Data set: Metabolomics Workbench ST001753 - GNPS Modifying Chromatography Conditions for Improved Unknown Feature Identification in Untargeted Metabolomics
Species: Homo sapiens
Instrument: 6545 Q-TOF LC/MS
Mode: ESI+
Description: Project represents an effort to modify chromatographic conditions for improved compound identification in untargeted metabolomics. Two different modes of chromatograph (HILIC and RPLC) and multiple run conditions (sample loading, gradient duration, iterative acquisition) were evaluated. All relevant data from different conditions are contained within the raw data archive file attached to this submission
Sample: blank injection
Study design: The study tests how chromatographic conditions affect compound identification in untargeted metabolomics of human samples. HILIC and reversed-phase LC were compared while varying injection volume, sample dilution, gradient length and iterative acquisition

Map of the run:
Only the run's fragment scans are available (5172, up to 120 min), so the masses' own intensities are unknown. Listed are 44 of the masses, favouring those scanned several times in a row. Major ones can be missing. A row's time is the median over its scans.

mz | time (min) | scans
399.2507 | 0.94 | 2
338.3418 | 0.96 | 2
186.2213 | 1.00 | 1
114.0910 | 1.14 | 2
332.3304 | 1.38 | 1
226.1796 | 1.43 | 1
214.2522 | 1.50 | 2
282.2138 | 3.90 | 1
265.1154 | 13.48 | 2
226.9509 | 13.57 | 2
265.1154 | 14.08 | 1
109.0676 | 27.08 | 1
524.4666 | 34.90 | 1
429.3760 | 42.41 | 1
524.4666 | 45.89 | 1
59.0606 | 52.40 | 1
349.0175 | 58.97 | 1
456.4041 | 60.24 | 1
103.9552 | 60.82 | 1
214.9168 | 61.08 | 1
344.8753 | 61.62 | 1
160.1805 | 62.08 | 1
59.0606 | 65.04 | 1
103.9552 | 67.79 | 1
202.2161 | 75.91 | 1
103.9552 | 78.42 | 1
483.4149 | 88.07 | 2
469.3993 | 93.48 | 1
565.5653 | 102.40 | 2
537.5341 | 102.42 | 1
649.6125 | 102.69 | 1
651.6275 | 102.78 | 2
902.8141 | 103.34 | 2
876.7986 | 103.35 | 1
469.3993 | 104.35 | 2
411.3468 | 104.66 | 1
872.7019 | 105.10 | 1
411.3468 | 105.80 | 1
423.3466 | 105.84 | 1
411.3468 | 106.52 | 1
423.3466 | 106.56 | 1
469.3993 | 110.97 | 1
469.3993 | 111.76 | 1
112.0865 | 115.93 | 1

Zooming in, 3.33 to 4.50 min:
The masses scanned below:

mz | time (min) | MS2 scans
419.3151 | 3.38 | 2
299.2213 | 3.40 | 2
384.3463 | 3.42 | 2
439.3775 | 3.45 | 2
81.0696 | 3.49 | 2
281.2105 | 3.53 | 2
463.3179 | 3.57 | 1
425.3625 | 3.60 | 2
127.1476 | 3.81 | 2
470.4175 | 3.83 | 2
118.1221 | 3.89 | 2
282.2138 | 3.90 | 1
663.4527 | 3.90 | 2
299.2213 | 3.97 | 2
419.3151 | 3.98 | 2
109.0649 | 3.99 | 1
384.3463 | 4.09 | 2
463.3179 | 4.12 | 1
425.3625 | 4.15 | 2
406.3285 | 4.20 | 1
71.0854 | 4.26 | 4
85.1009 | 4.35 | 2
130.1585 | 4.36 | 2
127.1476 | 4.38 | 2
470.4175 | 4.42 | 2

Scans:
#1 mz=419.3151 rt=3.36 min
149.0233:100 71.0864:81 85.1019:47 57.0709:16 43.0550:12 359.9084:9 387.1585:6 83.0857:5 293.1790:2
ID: Ranked ion formulas (unconfirmed): C26H43O4+, score 0.87. If right, neutral C26H42O4, [M+H]+. If C26H43O4+: assigned ions: 149.0233 C8H5O3+, 85.1019 C6H13+, 83.0857 C6H11+, 71.0864 C5H11+, 57.0709 C4H9+, 43.0550 C3H7+. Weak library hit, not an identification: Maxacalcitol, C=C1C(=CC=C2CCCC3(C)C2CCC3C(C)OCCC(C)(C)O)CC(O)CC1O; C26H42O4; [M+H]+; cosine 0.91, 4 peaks.

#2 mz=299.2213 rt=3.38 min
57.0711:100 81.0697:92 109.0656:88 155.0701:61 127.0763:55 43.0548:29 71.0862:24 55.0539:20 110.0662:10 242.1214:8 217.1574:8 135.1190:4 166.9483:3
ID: C17H31O4+; most likely C17H30O4 as [M+H]+. No structure assigned.
Structure candidates for C17H30O4 [M+H]+, most likely first: 2-(7-methyloctoxycarbonyl)cyclohexane-1-carboxylic acid, CC(C)CCCCCCOC(=O)C1CCCCC1C(=O)O (in silico) (0.07); Mono-isononyl-cyclohexane-1,2-dicarboxylate, CCCCC(C)CCCOC(=O)C1CCCCC1C(=O)O (0.05); something else (0.88)
Annotated peaks: 217.1574 C15H21O+; 155.0701 C8H11O3+; 127.0763 C7H11O2+; 109.0656 C7H9O+; 81.0697 C6H9+; 71.0862 C5H11+; 55.0539 C4H7+; 43.0548 C3H7+

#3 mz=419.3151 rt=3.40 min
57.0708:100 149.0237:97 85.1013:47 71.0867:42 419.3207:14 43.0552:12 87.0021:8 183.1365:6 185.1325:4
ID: Ranked ion formulas (unconfirmed): C26H43O4+, score 0.87. If right, neutral C26H42O4, [M+H]+. If C26H43O4+: assigned product ions: 185.1325 C14H17+, 149.0237 C8H5O3+, 85.1013 C6H13+, 71.0867 C5H11+, 57.0708 C4H9+, 43.0552 C3H7+. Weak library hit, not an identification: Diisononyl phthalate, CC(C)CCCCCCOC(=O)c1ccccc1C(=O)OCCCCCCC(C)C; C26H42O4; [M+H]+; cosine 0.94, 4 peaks.

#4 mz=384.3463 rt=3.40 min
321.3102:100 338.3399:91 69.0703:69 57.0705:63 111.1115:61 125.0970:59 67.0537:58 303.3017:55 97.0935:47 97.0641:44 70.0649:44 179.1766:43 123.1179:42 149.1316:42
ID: Best ion formula, uncertain: C23H46NO3+.
Annotated peaks: 338.3399 C22H44NO+ (loss of CH2O2); 149.1316 C11H17+; 125.0970 C8H13O+; 123.1179 C9H15+; 97.0641 C6H9O+; 70.0649 C4H8N+; 69.0703 C5H9+; 67.0537 C5H7+; 57.0705 C4H9+

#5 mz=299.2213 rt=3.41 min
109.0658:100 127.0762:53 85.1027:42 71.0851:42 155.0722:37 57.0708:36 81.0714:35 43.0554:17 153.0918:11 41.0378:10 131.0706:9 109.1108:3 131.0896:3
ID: C17H31O4+; most likely C17H30O4 as [M+H]+. No structure assigned.
Structure candidates for C17H30O4 [M+H]+, most likely first: 2-(7-methyloctoxycarbonyl)cyclohexane-1-carboxylic acid, CC(C)CCCCCCOC(=O)C1CCCCC1C(=O)O (in silico) (0.07); Mono-isononyl-cyclohexane-1,2-dicarboxylate, CCCCC(C)CCCOC(=O)C1CCCCC1C(=O)O (0.05); something else (0.88)
Annotated peaks: 153.0918 C9H13O2+; 131.0706 C6H11O3+; 127.0762 C7H11O2+; 109.0658 C7H9O+; 71.0851 C5H11+; 57.0708 C4H9+; 43.0554 C3H7+; 41.0378 C3H5+

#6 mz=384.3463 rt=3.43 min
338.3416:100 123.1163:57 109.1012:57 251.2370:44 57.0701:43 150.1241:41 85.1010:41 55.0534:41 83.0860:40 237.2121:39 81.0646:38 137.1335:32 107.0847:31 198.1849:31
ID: C23H46NO3+; most likely C23H45NO3 as [M+H]+. No structure assigned.
Annotated peaks: 338.3416 C22H44NO+ (loss of CH2O2); 251.2370 C17H31O+; 198.1849 C12H24NO+; 137.1335 C10H17+; 123.1163 C9H15+; 109.1012 C8H13+; 107.0847 C8H11+; 85.1010 C6H13+; 83.0860 C6H11+; 57.0701 C4H9+; 55.0534 C4H7+

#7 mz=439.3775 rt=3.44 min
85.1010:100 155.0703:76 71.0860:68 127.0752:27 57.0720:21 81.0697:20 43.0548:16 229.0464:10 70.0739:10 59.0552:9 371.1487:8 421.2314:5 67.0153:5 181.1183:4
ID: C27H51O4+; most likely C27H50O4 as [M+H]+. No structure assigned.
Structure candidates for C27H50O4 [M+H]+, most likely first: CC(C)CCCCCCCOC(=O)C1CCCCC1C(=O)OCCCCCCC(C)C (in silico) (0.10); CC(C)CCCCCCCCOC(=O)C1CCCCC1C(=O)OCCCCCC(C)C (0.08); CC(C)CCCCCCCCCOC(=O)C1CCCCC1C(=O)OCCCCC(C)C (0.07); CC(C)CCCCCCCCCCOC(=O)C1CCCCC1C(=O)OCCCC(C)C (0.05); CCCCCCCOC(=O)C1CCCCC1C(=O)OCCCCCCCCCC(C)C (0.03); something else (0.67)
Annotated peaks: 155.0703 C8H11O3+; 127.0752 C7H11O2+; 85.1010 C6H13+; 81.0697 C6H9+; 71.0860 C5H11+; 43.0548 C3H7+

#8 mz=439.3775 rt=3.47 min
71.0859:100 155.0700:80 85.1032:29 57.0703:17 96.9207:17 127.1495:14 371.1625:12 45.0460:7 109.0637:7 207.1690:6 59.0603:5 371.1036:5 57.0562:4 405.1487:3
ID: By mass alone: 71.0859 C5H11+, 59.0603 C2H7N2+, 57.0703 C4H9+. Ranked ion formulas (unconfirmed): C27H51O4+, score 0.39. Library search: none.

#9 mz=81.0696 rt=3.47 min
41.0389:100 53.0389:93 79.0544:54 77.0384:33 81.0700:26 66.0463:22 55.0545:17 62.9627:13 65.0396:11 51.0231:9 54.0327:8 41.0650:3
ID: Best ion formula, uncertain: C6H9+. Possibly formed in the source.
Annotated peaks: 81.0700 precursor; 65.0396 C5H5+ (loss of CH4); 55.0545 C4H7+ (loss of C2H2); 53.0389 C4H5+ (loss of C2H4); 51.0231 C4H3+ (loss of C2H6); 41.0389 C3H5+ (loss of C3H4)

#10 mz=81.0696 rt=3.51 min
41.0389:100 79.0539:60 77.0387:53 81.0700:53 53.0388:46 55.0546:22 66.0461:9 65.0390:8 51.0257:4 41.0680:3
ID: Best ion formula, uncertain: C6H9+. Possibly formed in the source.
Annotated peaks: 81.0700 precursor; 65.0390 C5H5+ (loss of CH4); 55.0546 C4H7+ (loss of C2H2); 53.0388 C4H5+ (loss of C2H4); 41.0389 C3H5+ (loss of C3H4)

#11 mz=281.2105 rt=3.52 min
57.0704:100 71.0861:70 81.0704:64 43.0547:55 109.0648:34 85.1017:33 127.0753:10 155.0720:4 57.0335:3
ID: Composition C17H29O3+; not identified further.
Annotated peaks: 127.0753 C7H11O2+; 109.0648 C7H9O+; 85.1017 C6H13+; 81.0704 C6H9+; 71.0861 C5H11+; 57.0704 C4H9+; 43.0547 C3H7+

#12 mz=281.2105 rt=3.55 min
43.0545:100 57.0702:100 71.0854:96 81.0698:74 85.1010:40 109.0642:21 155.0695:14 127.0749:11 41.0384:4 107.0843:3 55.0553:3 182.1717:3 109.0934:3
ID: Composition C17H29O3+; not identified further.
Annotated peaks: 155.0695 C8H11O3+; 127.0749 C7H11O2+; 109.0642 C7H9O+; 85.1010 C6H13+; 81.0698 C6H9+; 71.0854 C5H11+; 57.0702 C4H9+; 43.0545 C3H7+; 41.0384 C3H5+

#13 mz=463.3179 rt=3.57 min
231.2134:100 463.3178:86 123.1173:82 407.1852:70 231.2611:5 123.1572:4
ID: Composition C26H48KO4+; not identified further. This ion alone may not settle the call.

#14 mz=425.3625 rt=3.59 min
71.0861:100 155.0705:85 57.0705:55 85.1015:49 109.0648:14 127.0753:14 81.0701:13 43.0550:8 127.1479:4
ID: Level 2: DINCH | C26H48O4 | [M+H]+ | C(=O)(OCCCCCCC(C)C)C1CCCCC1C(=O)OCCCCCCC(C)C.
Annotated peaks: 155.0705 C8H11O3+; 127.1479 C9H19+; 127.0753 C7H11O2+; 109.0648 C7H9O+; 85.1015 C6H13+; 81.0701 C6H9+; 71.0861 C5H11+; 57.0705 C4H9+

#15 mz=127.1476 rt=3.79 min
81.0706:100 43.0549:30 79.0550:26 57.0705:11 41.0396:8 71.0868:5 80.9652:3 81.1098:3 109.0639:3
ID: Composition C9H19+; not identified further. Much of the strong signal is not assigned to this ion.

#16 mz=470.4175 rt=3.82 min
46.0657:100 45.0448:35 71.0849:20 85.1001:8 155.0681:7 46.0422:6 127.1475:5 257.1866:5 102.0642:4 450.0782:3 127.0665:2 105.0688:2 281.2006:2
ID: By mass alone: 127.1475 C9H19+, 71.0849 C5H11+, 46.0657 C2H8N+. Formula: undetermined. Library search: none.

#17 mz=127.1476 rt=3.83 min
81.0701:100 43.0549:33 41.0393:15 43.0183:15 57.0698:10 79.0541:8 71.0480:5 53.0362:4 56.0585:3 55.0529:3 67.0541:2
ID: Composition C9H19+; not identified further. Much of the strong signal is not assigned to this ion.

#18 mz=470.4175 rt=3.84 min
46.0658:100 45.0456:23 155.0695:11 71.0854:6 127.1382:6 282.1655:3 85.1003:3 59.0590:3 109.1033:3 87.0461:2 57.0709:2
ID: By mass alone: 71.0854 C5H11+, 46.0658 C2H8N+. Ranked ion formulas (unconfirmed): C28H56NO4+, score 0.45. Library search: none.

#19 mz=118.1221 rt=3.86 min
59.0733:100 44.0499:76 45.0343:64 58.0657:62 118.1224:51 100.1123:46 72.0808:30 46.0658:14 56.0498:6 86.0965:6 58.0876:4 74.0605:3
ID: Likely N,N-Diethylethanolamine, CCN(CC)CCO (C6H15NO, [M+H]+). Likely class: Organonitrogen compounds.
Structure candidates for C6H15NO [M+H]+, most likely first: N,N-Diethylethanolamine, CCN(CC)CCO (0.80); something else (0.20)
Annotated peaks: 118.1224 precursor; 100.1123 C6H14N+ (loss of H2O); 86.0965 C5H12N+ (loss of CH4O); 72.0808 C4H10N+ (loss of C2H6O); 58.0657 C3H8N+ (loss of C3H8O); 56.0498 C3H6N+; 46.0658 C2H8N+ (loss of C4H8O); 45.0343 C2H5O+ (loss of C4H11N); 44.0499 C2H6N+ (loss of C4H10O)

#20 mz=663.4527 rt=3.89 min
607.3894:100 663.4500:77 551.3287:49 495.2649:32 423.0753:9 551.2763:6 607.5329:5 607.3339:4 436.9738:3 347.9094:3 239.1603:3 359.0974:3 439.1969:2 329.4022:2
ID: Likely Tris(2,4-di-tert-butylphenyl)phosphate, CC(C)(C)c1ccc(OP(=O)(Oc2ccc(C(C)(C)C)cc2C(C)(C)C)Oc2ccc(C(C)(C)C)cc2C(C)(C)C)c(C(C)(C)C)c1 (C42H63O4P, [M+H]+). Likely class: Organic phosphoric acids and derivatives.
Structure candidates for C42H63O4P [M+H]+, most likely first: Tris(2,4-di-tert-butylphenyl)phosphate, CC(C)(C)c1ccc(OP(=O)(Oc2ccc(C(C)(C)C)cc2C(C)(C)C)Oc2ccc(C(C)(C)C)cc2C(C)(C)C)c(C(C)(C)C)c1 (0.75); something else (0.25)
Annotated peaks: 663.4500 precursor; 607.3894 C38H56O4P+ (loss of C4H8); 551.3287 C34H48O4P+; 495.2649 C30H40O4P+

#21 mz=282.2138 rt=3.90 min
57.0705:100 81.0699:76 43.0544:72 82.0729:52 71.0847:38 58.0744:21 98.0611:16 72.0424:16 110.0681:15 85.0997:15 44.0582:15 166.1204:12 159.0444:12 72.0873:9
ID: By mass alone: 81.0699 C6H9+, 71.0847 C5H11+, 57.0705 C4H9+, 43.0544 C3H7+. Formula: undetermined. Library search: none.

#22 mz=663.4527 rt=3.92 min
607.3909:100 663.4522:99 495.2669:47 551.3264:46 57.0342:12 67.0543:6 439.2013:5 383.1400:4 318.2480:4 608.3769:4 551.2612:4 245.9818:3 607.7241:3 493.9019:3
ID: Likely Tris(2,4-di-tert-butylphenyl)phosphate, CC(C)(C)c1ccc(OP(=O)(Oc2ccc(C(C)(C)C)cc2C(C)(C)C)Oc2ccc(C(C)(C)C)cc2C(C)(C)C)c(C(C)(C)C)c1 (C42H63O4P, [M+H]+). Likely class: Organic phosphoric acids and derivatives.
Structure candidates for C42H63O4P [M+H]+, most likely first: Tris(2,4-di-tert-butylphenyl)phosphate, CC(C)(C)c1ccc(OP(=O)(Oc2ccc(C(C)(C)C)cc2C(C)(C)C)Oc2ccc(C(C)(C)C)cc2C(C)(C)C)c(C(C)(C)C)c1 (0.76); tris(3,5-ditert-butylphenyl) phosphate, CC(C)(C)c1cc(OP(=O)(Oc2cc(C(C)(C)C)cc(C(C)(C)C)c2)Oc2cc(C(C)(C)C)cc(C(C)(C)C)c2)cc(C(C)(C)C)c1 (0.04); something else (0.20)
Annotated peaks: 663.4522 precursor; 607.3909 C38H56O4P+ (loss of C4H8); 551.3264 C34H48O4P+; 495.2669 C30H40O4P+; 439.2013 C26H32O4P+; 383.1400 C22H24O4P+; 67.0543 C5H7+; 57.0342 C3H5O+

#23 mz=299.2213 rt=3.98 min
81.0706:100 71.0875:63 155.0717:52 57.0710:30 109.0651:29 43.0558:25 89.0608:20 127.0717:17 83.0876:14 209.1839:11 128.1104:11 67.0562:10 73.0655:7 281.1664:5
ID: Best ion formula, uncertain: C17H31O4+. The call may need more than this one scan.

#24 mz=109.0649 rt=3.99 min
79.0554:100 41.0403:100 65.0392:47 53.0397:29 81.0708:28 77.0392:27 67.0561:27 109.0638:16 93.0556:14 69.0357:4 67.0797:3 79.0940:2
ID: C7H9O+; most likely C7H8O as [M+H]+. No structure assigned.
Annotated peaks: 109.0638 precursor; 81.0708 C6H9+ (loss of CO); 79.0554 C6H7+ (loss of CH2O); 77.0392 C6H5+ (loss of CH4O); 65.0392 C5H5+ (loss of C2H4O); 53.0397 C4H5+ (loss of C3H4O)

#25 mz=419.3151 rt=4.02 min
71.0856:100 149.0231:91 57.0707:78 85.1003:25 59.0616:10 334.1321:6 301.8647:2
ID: Ranked ion formulas (unconfirmed): C26H43O4+, score 0.86. If right, neutral C26H42O4, [M+H]+. If C26H43O4+: fragment formulas: 149.0231 C8H5O3+, 85.1003 C6H13+, 71.0856 C5H11+, 57.0707 C4H9+. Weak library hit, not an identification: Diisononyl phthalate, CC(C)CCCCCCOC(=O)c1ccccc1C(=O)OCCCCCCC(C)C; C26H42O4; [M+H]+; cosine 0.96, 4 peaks.

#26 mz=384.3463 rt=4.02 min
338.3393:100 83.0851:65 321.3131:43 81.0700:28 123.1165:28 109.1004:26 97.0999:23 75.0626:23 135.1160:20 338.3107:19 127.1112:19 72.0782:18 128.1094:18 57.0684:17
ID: Best ion formula, uncertain: C23H46NO3+. This scan alone may not settle the call.

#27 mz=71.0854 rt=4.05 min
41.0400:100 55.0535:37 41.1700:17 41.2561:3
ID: Best ion formula, uncertain: C5H11+. Possibly formed in the source.

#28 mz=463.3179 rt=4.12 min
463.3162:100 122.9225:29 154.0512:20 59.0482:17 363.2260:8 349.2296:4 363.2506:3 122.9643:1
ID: Composition C26H48KO4+; not identified further. This ion alone may not settle the call.

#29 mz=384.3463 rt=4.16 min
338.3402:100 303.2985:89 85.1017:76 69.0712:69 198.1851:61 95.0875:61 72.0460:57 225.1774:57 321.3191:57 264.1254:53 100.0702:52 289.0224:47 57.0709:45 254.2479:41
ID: Composition C23H46NO3+; not identified further. Much of the strong signal is not assigned to this ion.

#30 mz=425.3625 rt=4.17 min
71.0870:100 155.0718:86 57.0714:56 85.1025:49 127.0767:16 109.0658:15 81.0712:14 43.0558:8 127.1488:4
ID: Best ion formula, uncertain: C26H49O4+. The call may need more than this one scan.

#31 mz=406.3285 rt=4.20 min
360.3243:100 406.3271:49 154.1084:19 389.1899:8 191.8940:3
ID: Best ion formula, uncertain: C23H45NNaO3+. This ion alone may not settle the call.
Annotated peaks: 406.3271 precursor; 360.3243 C22H43NNaO+ (loss of CH2O2)

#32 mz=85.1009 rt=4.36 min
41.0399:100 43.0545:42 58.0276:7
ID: Composition C6H13+; not identified further. This scan alone may not settle the call.

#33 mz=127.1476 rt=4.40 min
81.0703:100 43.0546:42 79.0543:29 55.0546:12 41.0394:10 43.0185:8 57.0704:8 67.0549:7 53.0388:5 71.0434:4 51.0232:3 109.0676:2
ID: Composition C9H19+; not identified further. Much of the strong signal is not assigned to this ion.

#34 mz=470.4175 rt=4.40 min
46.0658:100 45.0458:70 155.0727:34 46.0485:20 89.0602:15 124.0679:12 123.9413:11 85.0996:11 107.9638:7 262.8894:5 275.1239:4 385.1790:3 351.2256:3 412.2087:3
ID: By mass alone: 89.0602 C4H9O2+, 46.0658 C2H8N+. Formula: undetermined. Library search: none.

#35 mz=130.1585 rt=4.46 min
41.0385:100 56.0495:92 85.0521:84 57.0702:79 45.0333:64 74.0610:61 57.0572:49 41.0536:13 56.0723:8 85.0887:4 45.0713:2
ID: Composition C8H20N+; not identified further.

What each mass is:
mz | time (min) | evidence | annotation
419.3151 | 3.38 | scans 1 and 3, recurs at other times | no label (perhaps background, or a peak's tail)
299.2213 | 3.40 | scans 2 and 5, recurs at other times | probably C17H30O4 [M+H]+ (perhaps background, or a peak's tail)
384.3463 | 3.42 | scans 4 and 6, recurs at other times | probably C23H45NO3 [M+H]+ (perhaps background, or a peak's tail)
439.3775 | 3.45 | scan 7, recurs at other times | probably C27H50O4 [M+H]+ (perhaps background, or a peak's tail)
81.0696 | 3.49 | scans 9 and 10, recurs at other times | tentatively C6H9+ (perhaps background, or a peak's tail)
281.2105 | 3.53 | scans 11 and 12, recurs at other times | C17H29O3+ (perhaps background, or a peak's tail)
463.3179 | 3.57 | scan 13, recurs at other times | probably C26H48KO4+ (perhaps background, or a peak's tail)
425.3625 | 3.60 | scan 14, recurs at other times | putatively DINCH, C26H48O4 [M+H]+, usually a lab contaminant (perhaps background, or a peak's tail)
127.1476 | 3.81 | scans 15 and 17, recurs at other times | probably C9H19+ (the spectrum may be mixed) (perhaps background, or a peak's tail)
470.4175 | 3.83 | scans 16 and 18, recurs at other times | no label (perhaps background, or a peak's tail)
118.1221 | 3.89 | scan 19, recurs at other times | likely N,N-Diethylethanolamine, C6H15NO [M+H]+, usually a lab contaminant (perhaps background, or a peak's tail)
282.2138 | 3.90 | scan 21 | no label
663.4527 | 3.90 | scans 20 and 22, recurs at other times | likely Tris(2,4-di-tert-butylphenyl)phosphate, C42H63O4P [M+H]+, usually a lab contaminant (perhaps background, or a peak's tail)
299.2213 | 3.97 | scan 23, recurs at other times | tentatively C17H31O4+ (perhaps background, or a peak's tail)
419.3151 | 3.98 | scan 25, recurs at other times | no label (perhaps background, or a peak's tail)
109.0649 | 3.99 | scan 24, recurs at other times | probably C7H8O [M+H]+ (perhaps background, or a peak's tail)
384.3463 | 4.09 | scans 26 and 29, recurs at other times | tentatively C23H46NO3+ (perhaps background, or a peak's tail)
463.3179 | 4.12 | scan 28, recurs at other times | probably C26H48KO4+ (perhaps background, or a peak's tail)
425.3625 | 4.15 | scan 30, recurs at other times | tentatively C26H49O4+ (perhaps background, or a peak's tail)
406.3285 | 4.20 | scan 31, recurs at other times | tentatively C23H45NNaO3+ (perhaps background, or a peak's tail)
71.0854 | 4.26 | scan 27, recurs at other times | tentatively C5H11+ (perhaps background, or a peak's tail)
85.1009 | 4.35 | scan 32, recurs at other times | probably C6H13+ (perhaps background, or a peak's tail)
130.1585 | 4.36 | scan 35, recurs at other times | probably C8H20N+ (perhaps background, or a peak's tail)
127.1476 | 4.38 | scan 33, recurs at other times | probably C9H19+ (the spectrum may be mixed) (perhaps background, or a peak's tail)
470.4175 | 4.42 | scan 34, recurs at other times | no label (perhaps background, or a peak's tail)